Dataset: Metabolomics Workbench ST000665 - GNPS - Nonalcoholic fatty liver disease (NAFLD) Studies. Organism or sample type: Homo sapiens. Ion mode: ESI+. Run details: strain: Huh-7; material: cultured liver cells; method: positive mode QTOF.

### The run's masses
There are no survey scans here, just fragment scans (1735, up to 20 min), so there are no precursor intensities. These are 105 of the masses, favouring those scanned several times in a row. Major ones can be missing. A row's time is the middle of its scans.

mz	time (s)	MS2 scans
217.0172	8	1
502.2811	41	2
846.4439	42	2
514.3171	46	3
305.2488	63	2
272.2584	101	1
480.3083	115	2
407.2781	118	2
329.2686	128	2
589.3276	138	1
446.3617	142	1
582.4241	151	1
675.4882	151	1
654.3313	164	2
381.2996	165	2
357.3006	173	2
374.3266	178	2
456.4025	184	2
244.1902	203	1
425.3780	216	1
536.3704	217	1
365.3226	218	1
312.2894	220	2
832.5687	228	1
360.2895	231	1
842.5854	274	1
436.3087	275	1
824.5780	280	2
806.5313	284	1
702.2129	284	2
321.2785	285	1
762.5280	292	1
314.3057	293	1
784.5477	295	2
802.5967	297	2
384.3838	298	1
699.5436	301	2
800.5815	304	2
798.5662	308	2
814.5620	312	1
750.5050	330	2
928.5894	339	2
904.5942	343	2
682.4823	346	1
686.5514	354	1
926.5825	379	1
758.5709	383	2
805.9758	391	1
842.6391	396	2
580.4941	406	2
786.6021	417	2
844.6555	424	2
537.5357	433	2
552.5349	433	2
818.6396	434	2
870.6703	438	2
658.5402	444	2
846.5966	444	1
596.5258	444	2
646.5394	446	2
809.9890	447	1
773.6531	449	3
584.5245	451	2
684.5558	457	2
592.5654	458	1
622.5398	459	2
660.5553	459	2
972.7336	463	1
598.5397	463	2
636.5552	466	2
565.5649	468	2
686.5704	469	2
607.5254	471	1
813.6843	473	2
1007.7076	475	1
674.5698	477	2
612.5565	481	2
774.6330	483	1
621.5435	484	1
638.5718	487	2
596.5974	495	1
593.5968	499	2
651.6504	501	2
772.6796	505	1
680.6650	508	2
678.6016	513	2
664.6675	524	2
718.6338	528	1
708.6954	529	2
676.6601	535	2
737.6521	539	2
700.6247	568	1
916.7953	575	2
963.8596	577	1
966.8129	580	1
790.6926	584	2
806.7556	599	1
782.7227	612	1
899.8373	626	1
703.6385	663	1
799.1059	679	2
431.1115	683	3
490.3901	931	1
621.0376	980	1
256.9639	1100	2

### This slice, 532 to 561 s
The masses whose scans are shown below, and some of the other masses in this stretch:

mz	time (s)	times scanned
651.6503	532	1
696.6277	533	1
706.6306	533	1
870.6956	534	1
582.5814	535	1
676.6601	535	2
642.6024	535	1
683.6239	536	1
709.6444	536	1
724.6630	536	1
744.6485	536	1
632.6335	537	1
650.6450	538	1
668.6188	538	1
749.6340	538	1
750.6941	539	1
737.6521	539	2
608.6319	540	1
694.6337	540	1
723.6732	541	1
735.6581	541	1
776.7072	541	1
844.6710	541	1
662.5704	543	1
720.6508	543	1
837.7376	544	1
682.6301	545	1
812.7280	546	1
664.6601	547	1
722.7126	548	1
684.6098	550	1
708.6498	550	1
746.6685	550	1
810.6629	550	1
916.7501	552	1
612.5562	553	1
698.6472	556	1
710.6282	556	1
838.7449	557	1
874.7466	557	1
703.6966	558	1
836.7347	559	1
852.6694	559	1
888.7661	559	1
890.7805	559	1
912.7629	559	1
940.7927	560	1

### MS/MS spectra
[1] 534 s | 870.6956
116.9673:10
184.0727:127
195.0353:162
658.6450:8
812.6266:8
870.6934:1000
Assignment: Fragments are those of a phosphatidylcholine. Mass fits PC 42:2, C50H96NO8P, as [M+H]+. Sum composition; the individual chains are not resolved.
Peak formulas, by exact mass:
  184.0727: C5H15NO4P+
  870.6934: precursor

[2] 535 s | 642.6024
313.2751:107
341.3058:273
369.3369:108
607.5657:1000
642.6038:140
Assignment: diacylglycerol; DG 36:0; C39H76O5; [M+NH4]+.
Peak formulas, by exact mass:
  313.2751: C19H37O3+
  341.3058: C21H41O3+
  369.3369: C23H45O3+
  607.5657: C39H75O4+ loss of H2O + NH3
  642.6038: precursor

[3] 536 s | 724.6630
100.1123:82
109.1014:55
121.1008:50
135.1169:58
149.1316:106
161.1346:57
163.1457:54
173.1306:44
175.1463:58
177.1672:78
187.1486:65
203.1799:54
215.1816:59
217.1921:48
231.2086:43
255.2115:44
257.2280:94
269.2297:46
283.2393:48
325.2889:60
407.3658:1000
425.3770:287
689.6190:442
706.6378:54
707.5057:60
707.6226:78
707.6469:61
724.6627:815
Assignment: Likely formula C48H82O3 ([M+NH4]+, ion C48H86NO3+). (p = 0.93).
Peak formulas, by exact mass:
  109.1014: C8H13+
  121.1008: C9H13+
  135.1169: C10H15+
  187.1486: C14H19+
  203.1799: C15H23+
  255.2115: C19H27+
  257.2280: C19H29+
  325.2889: C24H37+
  407.3658: C30H47+
  425.3770: C30H49O+
  724.6627: precursor

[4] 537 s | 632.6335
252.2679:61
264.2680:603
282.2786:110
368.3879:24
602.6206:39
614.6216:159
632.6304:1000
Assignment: Ion formula C42H82NO2+; adduct and structure open. (p = 1.00). Likely class: Sphingolipids.
Peak formulas, by exact mass:
  252.2679: C17H34N+
  264.2680: C18H34N+
  282.2786: C18H36NO+
  368.3879: C24H50NO+
  602.6206: C41H80NO+ loss of CH2O
  614.6216: C42H80NO+ loss of H2O
  632.6304: precursor

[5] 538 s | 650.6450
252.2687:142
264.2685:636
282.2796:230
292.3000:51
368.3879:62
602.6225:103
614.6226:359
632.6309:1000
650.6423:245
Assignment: Level 3: Cer 18:1;O2/24:0 | C42H83NO3 | [M+H]+. Double-bond positions are not determined.
Peak formulas, by exact mass:
  252.2687: C17H34N+
  264.2685: C18H34N+
  282.2796: C18H36NO+
  292.3000: C20H38N+
  368.3879: C24H50NO+
  602.6225: C41H80NO+ loss of CH4O2
  614.6226: C42H80NO+ loss of 2 H2O
  650.6423: precursor

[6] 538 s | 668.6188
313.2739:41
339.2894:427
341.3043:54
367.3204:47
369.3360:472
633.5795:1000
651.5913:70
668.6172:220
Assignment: Level 3: DG 18:1_20:0 | C41H78O5 | [M+NH4]+. Chain lengths come from the fragments; sn-positions and double-bond positions are open.
Peak formulas, by exact mass:
  313.2739: C19H37O3+
  339.2894: C21H39O3+
  341.3043: C21H41O3+
  367.3204: C23H43O3+
  369.3360: C23H45O3+
  633.5795: C41H77O4+ loss of H2O + NH3
  651.5913: C41H79O5+ loss of NH3
  668.6172: precursor

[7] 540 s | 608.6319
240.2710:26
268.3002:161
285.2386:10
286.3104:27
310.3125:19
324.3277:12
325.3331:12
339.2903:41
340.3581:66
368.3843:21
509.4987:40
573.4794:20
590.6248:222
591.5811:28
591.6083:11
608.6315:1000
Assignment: Likely formula C40H81NO2 ([M+H]+, ion C40H82NO2+). (p = 0.95).
Peak formulas, by exact mass:
  268.3002: C18H38N+
  286.3104: C18H40NO+
  310.3125: C20H40NO+
  324.3277: C21H42NO+
  340.3581: C22H46NO+
  590.6248: C40H80NO+ loss of H2O
  591.6083: C40H79O2+ loss of NH3
  608.6315: precursor

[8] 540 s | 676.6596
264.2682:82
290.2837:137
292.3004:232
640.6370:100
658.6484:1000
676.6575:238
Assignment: A weak lead: Cer 44:2;O2, C44H85NO3, [M+H]+. (p = 0.99).
Peak formulas, by exact mass:
  264.2682: C18H34N+
  290.2837: C20H36N+
  292.3004: C20H38N+
  640.6370: C44H82NO+ loss of 2 H2O
  658.6484: C44H84NO2+ loss of H2O
  676.6575: precursor

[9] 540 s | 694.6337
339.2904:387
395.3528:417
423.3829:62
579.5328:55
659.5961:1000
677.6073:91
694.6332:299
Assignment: DG 18:1_22:1, C43H80O5, [M+NH4]+; diacylglycerol by its class-specific fragments.
Peak formulas, by exact mass:
  339.2904: C21H39O3+
  395.3528: C25H47O3+
  423.3829: C27H51O3+
  579.5328: C37H71O4+ loss of C6H13NO
  659.5961: C43H79O4+ loss of H2O + NH3
  677.6073: C43H81O5+ loss of NH3
  694.6332: precursor

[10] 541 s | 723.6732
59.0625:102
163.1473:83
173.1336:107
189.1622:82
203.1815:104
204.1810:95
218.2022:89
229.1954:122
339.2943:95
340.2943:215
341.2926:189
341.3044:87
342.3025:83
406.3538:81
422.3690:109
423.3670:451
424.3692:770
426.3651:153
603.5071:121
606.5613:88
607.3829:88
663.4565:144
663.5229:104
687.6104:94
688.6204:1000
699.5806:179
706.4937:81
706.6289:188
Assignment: Fragments with one fitting formula: 173.1336 C13H17+.

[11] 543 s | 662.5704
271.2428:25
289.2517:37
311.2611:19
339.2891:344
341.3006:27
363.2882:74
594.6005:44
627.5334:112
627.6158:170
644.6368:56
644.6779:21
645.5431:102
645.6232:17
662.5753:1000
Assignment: Fragments are those of a diacylglycerol. Mass fits DG 18:1_20:3, C41H72O5, as [M+NH4]+.
Peak formulas, by exact mass:
  271.2428: C20H31+
  289.2517: C20H33O+
  339.2891: C21H39O3+
  363.2882: C23H39O3+
  627.5334: C41H71O4+ loss of H2O + NH3
  645.5431: C41H73O5+ loss of NH3
  662.5753: precursor

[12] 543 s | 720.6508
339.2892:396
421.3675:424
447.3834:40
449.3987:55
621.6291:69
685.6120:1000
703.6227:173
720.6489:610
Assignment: The fragments point to diacylglycerol: DG 18:1_24:2, C45H82O5, [M+NH4]+. Chain lengths come from the fragments; sn-positions and double-bond positions are open.
Peak formulas, by exact mass:
  339.2892: C21H39O3+
  421.3675: C27H49O3+
  447.3834: C29H51O3+
  449.3987: C29H53O3+
  685.6120: C45H81O4+ loss of H2O + NH3
  703.6227: C45H83O5+ loss of NH3
  720.6489: precursor

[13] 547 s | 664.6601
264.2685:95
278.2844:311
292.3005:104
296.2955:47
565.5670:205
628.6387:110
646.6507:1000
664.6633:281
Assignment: Likely formula C43H85NO3 ([M+H]+, ion C43H86NO3+). (p = 0.98).
Peak formulas, by exact mass:
  264.2685: C18H34N+
  278.2844: C19H36N+
  292.3005: C20H38N+
  296.2955: C19H38NO+
  628.6387: C43H82NO+ loss of 2 H2O
  646.6507: C43H84NO2+ loss of H2O
  664.6633: precursor

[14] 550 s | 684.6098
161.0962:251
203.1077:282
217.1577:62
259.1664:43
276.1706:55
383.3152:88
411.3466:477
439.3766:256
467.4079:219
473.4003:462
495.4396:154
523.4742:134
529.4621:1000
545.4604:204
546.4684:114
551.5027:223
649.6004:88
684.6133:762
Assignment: [M+NH4]+ of TG 38:0, C41H78O6 (rule-based lipid annotation). Sum composition; the individual chains are not resolved.
Peak formulas, by exact mass:
  161.0962: C11H13O+
  203.1077: C13H15O2+
  217.1577: C15H21O+
  383.3152: C23H43O4+
  411.3466: C25H47O4+
  439.3766: C27H51O4+
  467.4079: C29H55O4+
  495.4396: C31H59O4+ loss of C10H23NO2
  523.4742: C33H63O4+ loss of C8H19NO2
  551.5027: C35H67O4+ loss of C6H15NO2
  684.6133: precursor

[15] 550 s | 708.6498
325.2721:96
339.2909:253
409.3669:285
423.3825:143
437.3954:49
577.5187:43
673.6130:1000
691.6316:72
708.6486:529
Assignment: [M+NH4]+ of DG 41:2, C44H82O5 (rule-based lipid annotation).
Peak formulas, by exact mass:
  339.2909: C21H39O3+
  409.3669: C26H49O3+
  423.3825: C27H51O3+
  577.5187: C37H69O4+ loss of C7H17NO
  673.6130: C44H81O4+ loss of H2O + NH3
  708.6486: precursor

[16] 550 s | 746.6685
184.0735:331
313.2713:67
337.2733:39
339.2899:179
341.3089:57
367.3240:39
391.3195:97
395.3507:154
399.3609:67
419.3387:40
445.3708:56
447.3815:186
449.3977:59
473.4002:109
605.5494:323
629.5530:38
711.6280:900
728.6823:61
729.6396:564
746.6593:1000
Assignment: [M+NH4]+ of DG 44:4, C47H84O5 (rule-based lipid annotation).
Peak formulas, by exact mass:
  337.2733: C21H37O3+
  339.2899: C21H39O3+
  391.3195: C25H43O3+
  395.3507: C25H47O3+
  399.3609: C28H47O+
  445.3708: C29H49O3+
  447.3815: C29H51O3+
  449.3977: C29H53O3+
  473.4002: C31H53O3+
  605.5494: C39H73O4+ loss of C8H15NO
  629.5530: C41H73O4+ loss of C6H15NO
  711.6280: C47H83O4+ loss of H2O + NH3
  729.6396: C47H85O5+ loss of NH3
  746.6593: precursor

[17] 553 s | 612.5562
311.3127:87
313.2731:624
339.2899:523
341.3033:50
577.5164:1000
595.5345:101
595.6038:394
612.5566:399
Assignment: Level 3: DG 16:0_18:1 | C37H70O5 | [M+NH4]+.
Peak formulas, by exact mass:
  313.2731: C19H37O3+
  339.2899: C21H39O3+
  577.5164: C37H69O4+ loss of H2O + NH3
  612.5566: precursor

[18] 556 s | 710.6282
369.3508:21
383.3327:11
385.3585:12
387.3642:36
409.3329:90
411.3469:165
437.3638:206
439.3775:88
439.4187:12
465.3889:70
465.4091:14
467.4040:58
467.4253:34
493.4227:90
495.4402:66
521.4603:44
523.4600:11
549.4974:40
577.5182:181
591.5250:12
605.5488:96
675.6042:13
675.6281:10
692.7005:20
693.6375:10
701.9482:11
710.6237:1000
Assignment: triacylglycerol; TG 40:1; C43H80O6; [M+NH4]+.
Peak formulas, by exact mass:
  369.3508: C27H45+
  383.3327: C27H43O+
  387.3642: C27H47O+
  409.3329: C25H45O4+
  411.3469: C25H47O4+
  437.3638: C27H49O4+
  439.3775: C27H51O4+
  495.4402: C31H59O4+
  521.4603: C33H61O4+ loss of C10H23NO2
  577.5182: C37H69O4+ loss of C6H15NO2
  605.5488: C39H73O4+ loss of C4H11NO2
  710.6237: precursor

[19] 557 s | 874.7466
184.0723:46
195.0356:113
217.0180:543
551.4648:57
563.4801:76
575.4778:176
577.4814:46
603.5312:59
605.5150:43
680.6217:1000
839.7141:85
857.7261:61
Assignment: Best ion formula, uncertain: C52H101NNaO7+. This ion alone may not settle the call. (p = 0.68).
Peak formulas, by exact mass:
  603.5312: C37H72NaO4+
  857.7261: C52H98NaO7+ loss of NH3

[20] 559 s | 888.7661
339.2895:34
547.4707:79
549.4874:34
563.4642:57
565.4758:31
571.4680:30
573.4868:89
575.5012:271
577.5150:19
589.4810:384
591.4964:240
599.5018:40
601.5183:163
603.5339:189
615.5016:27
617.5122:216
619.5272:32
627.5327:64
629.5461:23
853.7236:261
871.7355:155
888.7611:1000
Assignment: Likely formula C55H98O7 ([M+NH4]+, ion C55H102NO7+). (p = 0.98).
Peak formulas, by exact mass:
  339.2895: C21H39O3+
  547.4707: C35H63O4+
  549.4874: C35H65O4+
  573.4868: C37H65O4+
  575.5012: C37H67O4+
  589.4810: C37H65O5+
  591.4964: C37H67O5+
  599.5018: C39H67O4+
  601.5183: C39H69O4+
  603.5339: C39H71O4+
  615.5016: C39H67O5+
  617.5122: C39H69O5+
  619.5272: C39H71O5+
  627.5327: C41H71O4+
  871.7355: C55H99O7+ loss of NH3
  888.7611: precursor

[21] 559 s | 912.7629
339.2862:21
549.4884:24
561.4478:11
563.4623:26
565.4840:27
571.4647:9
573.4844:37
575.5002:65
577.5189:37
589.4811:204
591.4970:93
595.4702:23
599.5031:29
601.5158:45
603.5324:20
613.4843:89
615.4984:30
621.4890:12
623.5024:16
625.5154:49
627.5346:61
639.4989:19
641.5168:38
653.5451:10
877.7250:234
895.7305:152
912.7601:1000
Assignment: Best ion formula, uncertain: C57H102NO7+.
Peak formulas, by exact mass:
  549.4884: C35H65O4+
  565.4840: C35H65O5+
  577.5189: C37H69O4+
  589.4811: C37H65O5+
  591.4970: C37H67O5+
  595.4702: C39H63O4+
  599.5031: C39H67O4+
  603.5324: C39H71O4+
  613.4843: C39H65O5+
  615.4984: C39H67O5+
  623.5024: C41H67O4+
  627.5346: C41H71O4+
  639.4989: C41H67O5+
  641.5168: C41H69O5+
  877.7250: C57H97O6+ loss of H2O + NH3
  912.7601: precursor

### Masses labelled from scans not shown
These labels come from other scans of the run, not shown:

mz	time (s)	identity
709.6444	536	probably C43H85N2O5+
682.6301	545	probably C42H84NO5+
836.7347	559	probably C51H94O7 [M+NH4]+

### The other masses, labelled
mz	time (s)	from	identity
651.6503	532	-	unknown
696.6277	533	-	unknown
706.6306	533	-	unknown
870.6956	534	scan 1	PC 42:2, C50H96NO8P [M+H]+
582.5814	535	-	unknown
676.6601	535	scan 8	tentatively Cer 44:2;O2, C44H85NO3 [M+H]+
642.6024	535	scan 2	DG 36:0, C39H76O5 [M+NH4]+
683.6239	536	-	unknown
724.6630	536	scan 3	probably C48H82O3 [M+NH4]+
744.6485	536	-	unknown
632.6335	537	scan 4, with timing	probably [M+H-H2O]+ of the molecule that gives 650.6450 (Cer 18:1;O2/24:0)
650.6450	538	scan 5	Cer 18:1;O2/24:0, C42H83NO3 [M+H]+
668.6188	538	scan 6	DG 18:1_20:0, C41H78O5 [M+NH4]+
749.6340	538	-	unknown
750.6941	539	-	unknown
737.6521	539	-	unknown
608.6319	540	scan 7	probably C40H81NO2 [M+H]+
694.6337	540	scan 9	DG 18:1_22:1, C43H80O5 [M+NH4]+
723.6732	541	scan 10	unknown
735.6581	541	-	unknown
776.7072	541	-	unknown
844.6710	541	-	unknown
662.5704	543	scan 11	DG 18:1_20:3, C41H72O5 [M+NH4]+
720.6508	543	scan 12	DG 18:1_24:2, C45H82O5 [M+NH4]+
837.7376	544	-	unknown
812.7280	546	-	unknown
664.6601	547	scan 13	probably C43H85NO3 [M+H]+
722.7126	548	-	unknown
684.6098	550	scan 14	TG 38:0, C41H78O6 [M+NH4]+
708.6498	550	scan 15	DG 41:2, C44H82O5 [M+NH4]+
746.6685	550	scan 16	DG 44:4, C47H84O5 [M+NH4]+
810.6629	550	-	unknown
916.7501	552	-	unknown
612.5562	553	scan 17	DG 16:0_18:1, C37H70O5 [M+NH4]+
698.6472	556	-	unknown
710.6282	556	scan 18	TG 40:1, C43H80O6 [M+NH4]+
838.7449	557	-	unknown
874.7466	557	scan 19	tentatively C52H101NNaO7+
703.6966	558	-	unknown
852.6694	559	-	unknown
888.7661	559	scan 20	probably C55H98O7 [M+NH4]+
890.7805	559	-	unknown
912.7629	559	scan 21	tentatively C57H102NO7+
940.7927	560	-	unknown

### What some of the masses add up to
- At 538 s, 2 masses probably come from one molecule, Cer 18:1;O2/24:0 (C42H83NO3): 650.6450 [M+H]+ and 632.6335 [M+H-H2O]+.